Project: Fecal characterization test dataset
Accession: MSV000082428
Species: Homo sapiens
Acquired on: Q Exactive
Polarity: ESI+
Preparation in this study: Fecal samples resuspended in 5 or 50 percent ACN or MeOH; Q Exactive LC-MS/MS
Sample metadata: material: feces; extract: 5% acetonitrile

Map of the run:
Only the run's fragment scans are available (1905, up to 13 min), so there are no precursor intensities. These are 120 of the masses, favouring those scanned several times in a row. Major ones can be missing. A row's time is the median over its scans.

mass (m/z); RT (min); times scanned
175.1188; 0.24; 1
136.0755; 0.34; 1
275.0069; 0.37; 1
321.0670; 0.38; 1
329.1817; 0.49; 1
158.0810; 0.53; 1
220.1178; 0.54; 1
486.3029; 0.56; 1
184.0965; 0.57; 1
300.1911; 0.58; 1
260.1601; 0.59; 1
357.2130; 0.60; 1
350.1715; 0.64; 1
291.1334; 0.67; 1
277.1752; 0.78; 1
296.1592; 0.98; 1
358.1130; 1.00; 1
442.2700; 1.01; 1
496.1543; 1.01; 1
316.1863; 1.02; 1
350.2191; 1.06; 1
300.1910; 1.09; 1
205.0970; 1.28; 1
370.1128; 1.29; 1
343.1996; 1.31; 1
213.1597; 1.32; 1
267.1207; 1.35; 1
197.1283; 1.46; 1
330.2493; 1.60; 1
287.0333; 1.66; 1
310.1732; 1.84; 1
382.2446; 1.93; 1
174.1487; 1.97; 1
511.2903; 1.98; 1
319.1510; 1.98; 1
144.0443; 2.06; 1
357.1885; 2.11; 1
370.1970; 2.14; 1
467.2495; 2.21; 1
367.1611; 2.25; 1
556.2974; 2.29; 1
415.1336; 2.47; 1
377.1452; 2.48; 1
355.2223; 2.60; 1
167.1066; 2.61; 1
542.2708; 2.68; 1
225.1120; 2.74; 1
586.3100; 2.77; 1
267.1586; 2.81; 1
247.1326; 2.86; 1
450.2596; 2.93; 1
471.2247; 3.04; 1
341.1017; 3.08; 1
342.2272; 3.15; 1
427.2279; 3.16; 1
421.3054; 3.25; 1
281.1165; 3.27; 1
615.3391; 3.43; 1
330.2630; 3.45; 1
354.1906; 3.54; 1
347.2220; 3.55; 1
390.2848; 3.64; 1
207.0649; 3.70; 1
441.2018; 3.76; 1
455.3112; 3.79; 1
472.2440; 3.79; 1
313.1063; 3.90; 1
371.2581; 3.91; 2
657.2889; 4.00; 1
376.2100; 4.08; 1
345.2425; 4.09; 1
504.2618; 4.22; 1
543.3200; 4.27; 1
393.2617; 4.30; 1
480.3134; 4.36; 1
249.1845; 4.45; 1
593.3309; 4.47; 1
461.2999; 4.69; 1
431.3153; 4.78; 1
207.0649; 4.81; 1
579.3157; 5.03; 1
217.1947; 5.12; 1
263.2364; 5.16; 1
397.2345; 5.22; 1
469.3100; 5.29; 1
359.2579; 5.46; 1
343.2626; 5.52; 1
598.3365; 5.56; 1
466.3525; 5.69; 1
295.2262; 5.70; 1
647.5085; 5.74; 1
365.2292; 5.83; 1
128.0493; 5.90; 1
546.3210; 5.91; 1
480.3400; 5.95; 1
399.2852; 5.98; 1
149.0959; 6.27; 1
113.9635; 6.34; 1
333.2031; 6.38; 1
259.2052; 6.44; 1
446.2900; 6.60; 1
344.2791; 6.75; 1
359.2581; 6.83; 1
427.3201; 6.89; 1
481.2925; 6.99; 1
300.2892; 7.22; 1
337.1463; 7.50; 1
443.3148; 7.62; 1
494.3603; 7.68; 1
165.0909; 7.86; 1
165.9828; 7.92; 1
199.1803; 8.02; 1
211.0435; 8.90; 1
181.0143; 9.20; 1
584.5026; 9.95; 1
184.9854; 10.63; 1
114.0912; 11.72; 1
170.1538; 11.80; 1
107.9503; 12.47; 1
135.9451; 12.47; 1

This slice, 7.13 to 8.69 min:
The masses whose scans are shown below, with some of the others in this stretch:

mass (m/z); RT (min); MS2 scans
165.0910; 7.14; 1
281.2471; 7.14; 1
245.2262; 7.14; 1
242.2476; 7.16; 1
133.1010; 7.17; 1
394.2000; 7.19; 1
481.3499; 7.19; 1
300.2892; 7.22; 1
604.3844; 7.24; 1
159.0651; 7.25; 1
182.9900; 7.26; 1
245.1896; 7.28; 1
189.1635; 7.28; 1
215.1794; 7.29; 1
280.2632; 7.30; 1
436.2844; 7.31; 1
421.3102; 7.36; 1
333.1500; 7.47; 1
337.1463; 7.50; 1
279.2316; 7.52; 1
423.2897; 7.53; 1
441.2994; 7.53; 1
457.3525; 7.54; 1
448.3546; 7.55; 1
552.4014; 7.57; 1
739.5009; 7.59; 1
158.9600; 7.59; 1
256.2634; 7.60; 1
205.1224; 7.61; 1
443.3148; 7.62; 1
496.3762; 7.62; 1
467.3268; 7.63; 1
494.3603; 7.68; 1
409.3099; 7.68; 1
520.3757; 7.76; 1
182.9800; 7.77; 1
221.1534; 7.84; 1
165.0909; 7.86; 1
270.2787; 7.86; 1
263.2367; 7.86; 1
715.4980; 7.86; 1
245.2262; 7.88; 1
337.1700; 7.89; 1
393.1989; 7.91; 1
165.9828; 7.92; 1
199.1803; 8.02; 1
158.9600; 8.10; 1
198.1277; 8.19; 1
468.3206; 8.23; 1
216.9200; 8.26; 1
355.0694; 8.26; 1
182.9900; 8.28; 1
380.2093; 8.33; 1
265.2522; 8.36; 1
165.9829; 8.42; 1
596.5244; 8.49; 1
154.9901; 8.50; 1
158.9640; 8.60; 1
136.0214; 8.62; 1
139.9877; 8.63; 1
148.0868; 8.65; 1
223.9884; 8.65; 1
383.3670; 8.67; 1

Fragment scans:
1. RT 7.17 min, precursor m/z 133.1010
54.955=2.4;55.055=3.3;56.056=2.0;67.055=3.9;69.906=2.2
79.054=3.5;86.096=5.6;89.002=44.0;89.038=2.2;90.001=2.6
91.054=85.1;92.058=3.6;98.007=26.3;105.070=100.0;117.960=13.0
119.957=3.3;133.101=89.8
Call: Losses from the precursor: C2H4 to 105.070, C3H6 to 91.054. Likely formula C10H14O ([M+H-H2O]+, ion C10H13+). This scan alone may not settle the call.
Candidates for C10H14O [M+H-H2O]+, with the chance of each: 0.12 4-tert-Butylphenol, CC(C)(C)c1ccc(O)cc1 | 0.04 p-Cymen-8-ol, Cc1ccc(C(C)(C)O)cc1 | 0.03 Cuminyl alcohol, CC(C)c1ccc(CO)cc1 | 0.81 none of these

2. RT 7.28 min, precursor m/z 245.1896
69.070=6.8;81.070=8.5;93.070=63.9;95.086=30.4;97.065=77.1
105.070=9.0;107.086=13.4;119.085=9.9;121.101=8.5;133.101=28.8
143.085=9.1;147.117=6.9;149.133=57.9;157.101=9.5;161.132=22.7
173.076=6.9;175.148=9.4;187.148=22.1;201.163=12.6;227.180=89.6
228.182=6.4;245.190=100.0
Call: Assigned product ions: 227.180 C17H23+, 149.133 C11H17+, 97.065 C6H9O+, 93.070 C7H9+. The ion is C17H25O+.

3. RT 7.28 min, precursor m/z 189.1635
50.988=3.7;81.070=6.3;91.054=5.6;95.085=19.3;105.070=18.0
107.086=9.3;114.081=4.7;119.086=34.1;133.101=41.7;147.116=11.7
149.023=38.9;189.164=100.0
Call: Fragment formulas: 133.101 C10H13+, 119.086 C9H11+, 95.085 C7H11+. The ion is C14H21+.
Candidates for C14H22O [M+H-H2O]+, with the chance of each: 0.07 C=C(C)C1CCC2(C)CCC(O)C=C2C1 | 0.03 CC1(O)CCC2C=CCC3C(C21)C3(C)C (in silico) | 0.03 CC1=CC2(C=CC(C)O2)C(C(C)C)CC1 | 0.87 none of these

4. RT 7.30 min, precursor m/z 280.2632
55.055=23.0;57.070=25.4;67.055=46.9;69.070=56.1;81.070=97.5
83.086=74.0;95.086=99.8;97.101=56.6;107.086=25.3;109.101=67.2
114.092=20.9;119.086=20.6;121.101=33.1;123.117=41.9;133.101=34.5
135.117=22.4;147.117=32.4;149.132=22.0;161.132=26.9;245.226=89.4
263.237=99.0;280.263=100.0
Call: Losses from the precursor: NH3 to 263.237, H2O + NH3 to 245.226. Peaks explained: 263.237 C18H31O+, 245.226 C18H29+, 109.101 C8H13+, 95.086 C7H11+, 83.086 C6H11+, 81.070 C6H9+. Tentatively the lipid FA 18:2 amide (C18H33NO, [M+H]+).

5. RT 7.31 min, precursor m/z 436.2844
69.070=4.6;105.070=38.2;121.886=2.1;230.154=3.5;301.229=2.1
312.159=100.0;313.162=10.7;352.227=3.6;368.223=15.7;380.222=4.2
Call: Assigned ions: 380.222 C24H30NO3+, 368.223 C23H30NO3+, 312.159 C19H22NO3+, 105.070 C8H9+, 69.070 C5H9+. Likely formula C28H37NO3 ([M+H]+, ion C28H38NO3+).

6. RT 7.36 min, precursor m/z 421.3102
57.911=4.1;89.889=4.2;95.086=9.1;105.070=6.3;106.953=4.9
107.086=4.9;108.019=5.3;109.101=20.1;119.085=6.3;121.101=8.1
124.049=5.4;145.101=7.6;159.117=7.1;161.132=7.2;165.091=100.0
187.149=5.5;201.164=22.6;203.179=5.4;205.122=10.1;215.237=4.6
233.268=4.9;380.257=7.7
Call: Fragment formulas: 201.164 C15H21+, 165.091 C10H13O2+. The ion is C29H41O2+.
Candidates, with the chance of each: 0.19 CC(C)=CCCC(C)=CC=CC(C)=CC=CC1(C)CCc2c(C)c(O)c(C)c(C)c2O1 as [M+H]+ | 0.08 COc1cc(C)c(OC)c(CC=C(C)CC(O)C=C(C)CCC=C(C)C(O)CC=C(C)C)c1 as [M+H-2H2O]+ (in silico) | 0.73 none of these

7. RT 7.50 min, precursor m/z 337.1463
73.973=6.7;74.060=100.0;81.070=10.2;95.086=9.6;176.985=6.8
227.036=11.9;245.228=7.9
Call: By mass alone: 95.086 C7H11+, 81.070 C6H9+, 74.060 C3H8NO+. No confident formula. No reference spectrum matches.

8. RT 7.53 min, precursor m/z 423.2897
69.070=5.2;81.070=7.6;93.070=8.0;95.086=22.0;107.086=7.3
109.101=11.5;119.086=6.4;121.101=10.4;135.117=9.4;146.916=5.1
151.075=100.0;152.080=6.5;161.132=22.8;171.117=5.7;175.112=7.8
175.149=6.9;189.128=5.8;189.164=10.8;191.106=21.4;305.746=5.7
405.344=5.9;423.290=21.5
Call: Assigned product ions: 161.132 C12H17+, 151.075 C9H11O2+. The ion is C28H39O3+.

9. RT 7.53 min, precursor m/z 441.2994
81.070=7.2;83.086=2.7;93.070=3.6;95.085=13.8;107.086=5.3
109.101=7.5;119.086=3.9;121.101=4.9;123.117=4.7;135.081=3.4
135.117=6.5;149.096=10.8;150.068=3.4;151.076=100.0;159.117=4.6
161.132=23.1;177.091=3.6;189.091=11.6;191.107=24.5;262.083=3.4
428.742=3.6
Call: Peaks explained: 191.107 C12H15O2+, 151.076 C9H11O2+. Tentatively 13'-carboxy-gamma-tocotrienol, CC(=CCCC(C)=CCCC1(C)CCc2cc(O)c(C)c(C)c2O1)CCC=C(C)C(=O)O or a related isomer (C28H40O4, [M+H]+).
Candidates for C28H40O4 [M+H]+, with the chance of each: 0.41 13'-carboxy-gamma-tocotrienol, CC(=CCCC(C)=CCCC1(C)CCc2cc(O)c(C)c(C)c2O1)CCC=C(C)C(=O)O | 0.05 CC(=CCCC(C)=CCCC1(C)CCc2c(C)c(O)cc(C)c2O1)CCC=C(C)C(=O)O | 0.54 none of these

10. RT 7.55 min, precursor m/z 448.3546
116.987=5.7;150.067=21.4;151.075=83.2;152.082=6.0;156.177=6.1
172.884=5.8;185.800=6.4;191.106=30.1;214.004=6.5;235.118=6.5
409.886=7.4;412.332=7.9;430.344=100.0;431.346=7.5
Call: Losses from the precursor: H2O to 430.344. By mass alone: 152.082 C7H10N3O+, 151.075 C9H11O2+. Ranked ion formulas (unconfirmed): C24H51NO4P+ 0.47. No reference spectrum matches.

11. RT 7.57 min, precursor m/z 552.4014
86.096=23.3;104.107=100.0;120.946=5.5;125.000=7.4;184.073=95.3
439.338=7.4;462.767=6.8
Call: Fragments: 184.073 C5H15NO4P+, 104.107 C5H14NO+, 86.096 C5H12N+. [M+H]+ of LPC 20:0, C28H58NO7P (rule-based lipid annotation). The spectrum gives chain length, not branching or attachment site.

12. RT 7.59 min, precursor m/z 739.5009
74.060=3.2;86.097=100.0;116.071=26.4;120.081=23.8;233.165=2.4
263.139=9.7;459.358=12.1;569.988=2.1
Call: Assigned product ions: 120.081 C8H10N+, 116.071 C5H10NO2+, 86.097 C5H12N+. Likely formula C42H66N4O7 ([M+H]+, ion C42H67N4O7+). Likely class: Carboxylic acids and derivatives.
Candidates for C42H66N4O7 [M+H]+, with the chance of each: 0.18 CCCCCC=CCC=CCCCCCCCC(=O)NC(C(=O)NC(C(=O)NC(Cc1ccccc1)C(=O)N1CCCC1C(=O)O)C(C)CC)C(C)O (in silico) | 0.82 none of these

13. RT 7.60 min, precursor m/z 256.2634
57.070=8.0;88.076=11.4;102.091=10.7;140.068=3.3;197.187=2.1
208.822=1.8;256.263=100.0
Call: Assigned ions: 102.091 C5H12NO+, 88.076 C4H10NO+, 57.070 C4H9+. [M+H]+ of C16H33NO: Palmitamide, CCCCCCCCCCCCCCCC(N)=O, or an isomer much like it. Likely class: Fatty Acyls.

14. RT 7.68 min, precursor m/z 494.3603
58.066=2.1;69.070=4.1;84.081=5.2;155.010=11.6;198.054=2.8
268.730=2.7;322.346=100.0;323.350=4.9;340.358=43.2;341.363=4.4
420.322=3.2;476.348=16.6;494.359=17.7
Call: Peaks explained: 340.358 C22H46NO+, 322.346 C22H44N+. Lipid LPE O-20:1 (C25H52NO6P, [M+H]+), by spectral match. Double-bond position and branching are not determined. Belongs to ether lysophosphatidylethanolamine.

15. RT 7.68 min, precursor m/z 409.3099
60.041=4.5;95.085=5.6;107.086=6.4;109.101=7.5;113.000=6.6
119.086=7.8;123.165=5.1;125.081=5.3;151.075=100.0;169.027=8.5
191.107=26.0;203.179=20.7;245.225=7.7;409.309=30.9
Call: Peaks explained: 203.179 C15H23+, 191.107 C12H15O2+, 151.075 C9H11O2+. The ion is C28H41O2+.

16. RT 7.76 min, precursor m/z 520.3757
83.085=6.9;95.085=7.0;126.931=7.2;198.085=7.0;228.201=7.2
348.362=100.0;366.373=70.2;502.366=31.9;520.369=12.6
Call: Losses from the precursor: H2O to 502.366. Assigned ions: 502.366 C27H53NO5P+, 366.373 C24H48NO+, 348.362 C24H46N+, 95.085 C7H11+, 83.085 C6H11+. Likely the lipid LPC O-19:2 (C27H54NO6P, [M+H]+).

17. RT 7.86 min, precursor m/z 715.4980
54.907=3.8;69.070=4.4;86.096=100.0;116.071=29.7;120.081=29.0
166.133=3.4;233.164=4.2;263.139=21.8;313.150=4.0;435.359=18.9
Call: Assigned ions: 116.071 C5H10NO2+, 86.096 C5H12N+. Likely formula C40H66N4O7 ([M+H]+, ion C40H67N4O7+). Likely class: Polypeptides.

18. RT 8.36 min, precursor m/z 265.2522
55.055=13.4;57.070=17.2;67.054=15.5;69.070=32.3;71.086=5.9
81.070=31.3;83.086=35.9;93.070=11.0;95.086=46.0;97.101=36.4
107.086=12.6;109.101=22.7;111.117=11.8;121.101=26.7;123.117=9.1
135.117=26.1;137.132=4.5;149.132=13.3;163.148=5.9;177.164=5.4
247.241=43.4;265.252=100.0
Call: The precursor loses H2O (water) to 247.241. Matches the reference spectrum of FA 18:1: C18H34O2, ion [M+H-H2O]+.

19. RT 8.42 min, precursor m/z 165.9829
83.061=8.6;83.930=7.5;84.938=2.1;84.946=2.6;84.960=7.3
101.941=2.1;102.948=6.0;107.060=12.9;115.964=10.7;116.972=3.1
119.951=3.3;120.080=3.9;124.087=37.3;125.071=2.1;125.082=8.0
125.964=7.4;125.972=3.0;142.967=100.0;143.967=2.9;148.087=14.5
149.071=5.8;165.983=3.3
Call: Reads as inorganic or metal-containing ion. This scan alone may not settle the call.

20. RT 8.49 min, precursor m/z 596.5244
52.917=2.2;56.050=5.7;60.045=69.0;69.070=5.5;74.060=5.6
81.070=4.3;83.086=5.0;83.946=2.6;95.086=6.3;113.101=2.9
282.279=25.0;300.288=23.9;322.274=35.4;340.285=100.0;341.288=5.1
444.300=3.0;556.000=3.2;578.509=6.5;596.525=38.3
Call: Fragments: 340.285 C20H38NO3+, 322.274 C20H36NO2+, 282.279 C18H36NO+, 95.086 C7H11+, 60.045 C2H6NO+, 56.050 C3H6N+. The ion is C36H70NO5+.

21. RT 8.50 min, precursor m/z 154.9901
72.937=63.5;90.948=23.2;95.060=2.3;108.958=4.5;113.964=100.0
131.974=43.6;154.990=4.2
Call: Reads as inorganic or metal-containing ion.

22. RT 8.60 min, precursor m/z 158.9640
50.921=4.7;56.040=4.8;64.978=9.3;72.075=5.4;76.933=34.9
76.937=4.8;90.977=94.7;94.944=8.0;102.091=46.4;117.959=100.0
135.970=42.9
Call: Reads as salt cluster ion.

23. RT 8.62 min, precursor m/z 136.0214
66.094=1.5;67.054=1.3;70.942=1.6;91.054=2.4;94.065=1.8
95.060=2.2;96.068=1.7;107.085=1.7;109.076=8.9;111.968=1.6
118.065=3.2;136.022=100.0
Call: Tentative composition C7H6NS+. The call may need more than this one scan.

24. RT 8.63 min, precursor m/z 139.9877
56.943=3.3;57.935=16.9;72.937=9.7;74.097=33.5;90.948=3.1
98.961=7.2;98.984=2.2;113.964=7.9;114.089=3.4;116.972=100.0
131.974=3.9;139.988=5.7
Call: Reads as inorganic or metal-containing ion. This scan alone may not settle the call.

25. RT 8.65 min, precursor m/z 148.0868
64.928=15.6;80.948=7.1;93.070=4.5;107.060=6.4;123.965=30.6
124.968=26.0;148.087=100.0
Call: Assigned ions: 107.060 C6H7N2+, 93.070 C7H9+. Tentative composition C8H10N3+.

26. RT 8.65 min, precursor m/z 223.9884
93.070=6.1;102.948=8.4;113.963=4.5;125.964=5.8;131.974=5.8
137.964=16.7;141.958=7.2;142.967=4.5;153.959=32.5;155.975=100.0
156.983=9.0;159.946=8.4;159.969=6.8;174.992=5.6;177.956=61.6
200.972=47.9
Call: Reads as inorganic or metal-containing ion.

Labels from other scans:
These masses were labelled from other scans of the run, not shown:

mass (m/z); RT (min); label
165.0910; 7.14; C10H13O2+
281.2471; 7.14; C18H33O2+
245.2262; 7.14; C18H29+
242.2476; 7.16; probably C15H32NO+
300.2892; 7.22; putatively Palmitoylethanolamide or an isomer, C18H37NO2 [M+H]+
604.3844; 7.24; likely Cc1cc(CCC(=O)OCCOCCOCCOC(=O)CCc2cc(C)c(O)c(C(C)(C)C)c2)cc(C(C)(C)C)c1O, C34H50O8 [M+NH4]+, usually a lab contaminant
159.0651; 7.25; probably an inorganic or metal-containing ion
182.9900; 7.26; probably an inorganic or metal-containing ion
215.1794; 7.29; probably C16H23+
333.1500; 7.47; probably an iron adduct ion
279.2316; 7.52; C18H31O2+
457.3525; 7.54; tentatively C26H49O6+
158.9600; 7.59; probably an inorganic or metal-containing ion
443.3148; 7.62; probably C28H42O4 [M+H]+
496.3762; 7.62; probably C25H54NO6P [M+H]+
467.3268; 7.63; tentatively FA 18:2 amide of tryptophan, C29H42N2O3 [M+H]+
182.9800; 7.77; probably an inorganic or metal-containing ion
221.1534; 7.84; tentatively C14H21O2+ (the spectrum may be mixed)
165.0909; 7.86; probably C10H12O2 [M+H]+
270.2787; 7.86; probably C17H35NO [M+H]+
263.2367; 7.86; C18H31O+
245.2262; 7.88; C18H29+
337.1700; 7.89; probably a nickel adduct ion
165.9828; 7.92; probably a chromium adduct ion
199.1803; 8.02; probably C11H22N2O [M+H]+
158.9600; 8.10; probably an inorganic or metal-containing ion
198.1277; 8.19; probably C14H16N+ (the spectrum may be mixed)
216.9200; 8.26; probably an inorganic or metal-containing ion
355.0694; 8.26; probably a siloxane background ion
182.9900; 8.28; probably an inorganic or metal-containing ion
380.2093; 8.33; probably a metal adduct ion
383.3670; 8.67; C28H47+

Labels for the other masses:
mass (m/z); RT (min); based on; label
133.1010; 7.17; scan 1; probably C10H14O [M+H-H2O]+
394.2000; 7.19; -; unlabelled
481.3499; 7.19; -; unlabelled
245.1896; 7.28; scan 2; C17H25O+
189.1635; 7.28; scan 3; C14H21+
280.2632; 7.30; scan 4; tentatively FA 18:2 amide, C18H33NO [M+H]+
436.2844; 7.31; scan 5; probably C28H37NO3 [M+H]+
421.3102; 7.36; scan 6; C29H41O2+
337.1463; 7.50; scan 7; unlabelled
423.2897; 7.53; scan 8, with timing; probably [M+H-H2O]+ of the molecule that gives 441.2994 (tentatively 13'-carboxy-gamma-tocotrienol or an isomer)
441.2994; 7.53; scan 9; tentatively 13'-carboxy-gamma-tocotrienol or an isomer, C28H40O4 [M+H]+
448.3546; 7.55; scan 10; unlabelled
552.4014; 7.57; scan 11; LPC 20:0, C28H58NO7P [M+H]+
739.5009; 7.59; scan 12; probably C42H66N4O7 [M+H]+
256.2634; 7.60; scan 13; Palmitamide or an isomer, C16H33NO [M+H]+, usually a lab contaminant
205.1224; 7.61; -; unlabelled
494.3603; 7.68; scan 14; putatively LPE O-20:1, C25H52NO6P [M+H]+
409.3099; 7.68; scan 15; C28H41O2+
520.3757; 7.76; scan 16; likely LPC O-19:2, C27H54NO6P [M+H]+
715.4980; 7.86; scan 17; probably C40H66N4O7 [M+H]+
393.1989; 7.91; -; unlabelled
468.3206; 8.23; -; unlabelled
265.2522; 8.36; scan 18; putatively FA 18:1, C18H34O2 [M+H-H2O]+
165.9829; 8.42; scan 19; probably an inorganic or metal-containing ion
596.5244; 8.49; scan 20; C36H70NO5+
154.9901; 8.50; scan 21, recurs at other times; probably an inorganic or metal-containing ion (perhaps background, or a peak's tail)
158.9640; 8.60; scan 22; probably a salt cluster ion
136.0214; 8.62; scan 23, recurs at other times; tentatively C7H6NS+ (perhaps background, or a peak's tail)
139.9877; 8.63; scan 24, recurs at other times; probably an inorganic or metal-containing ion (perhaps background, or a peak's tail)
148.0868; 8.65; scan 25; tentatively C8H10N3+
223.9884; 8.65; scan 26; probably an inorganic or metal-containing ion

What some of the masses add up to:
- At 7.53 min, 2 masses probably come from one molecule, tentatively 13'-carboxy-gamma-tocotrienol or an isomer (C28H40O4): 441.2994 [M+H]+ and 423.2897 [M+H-H2O]+.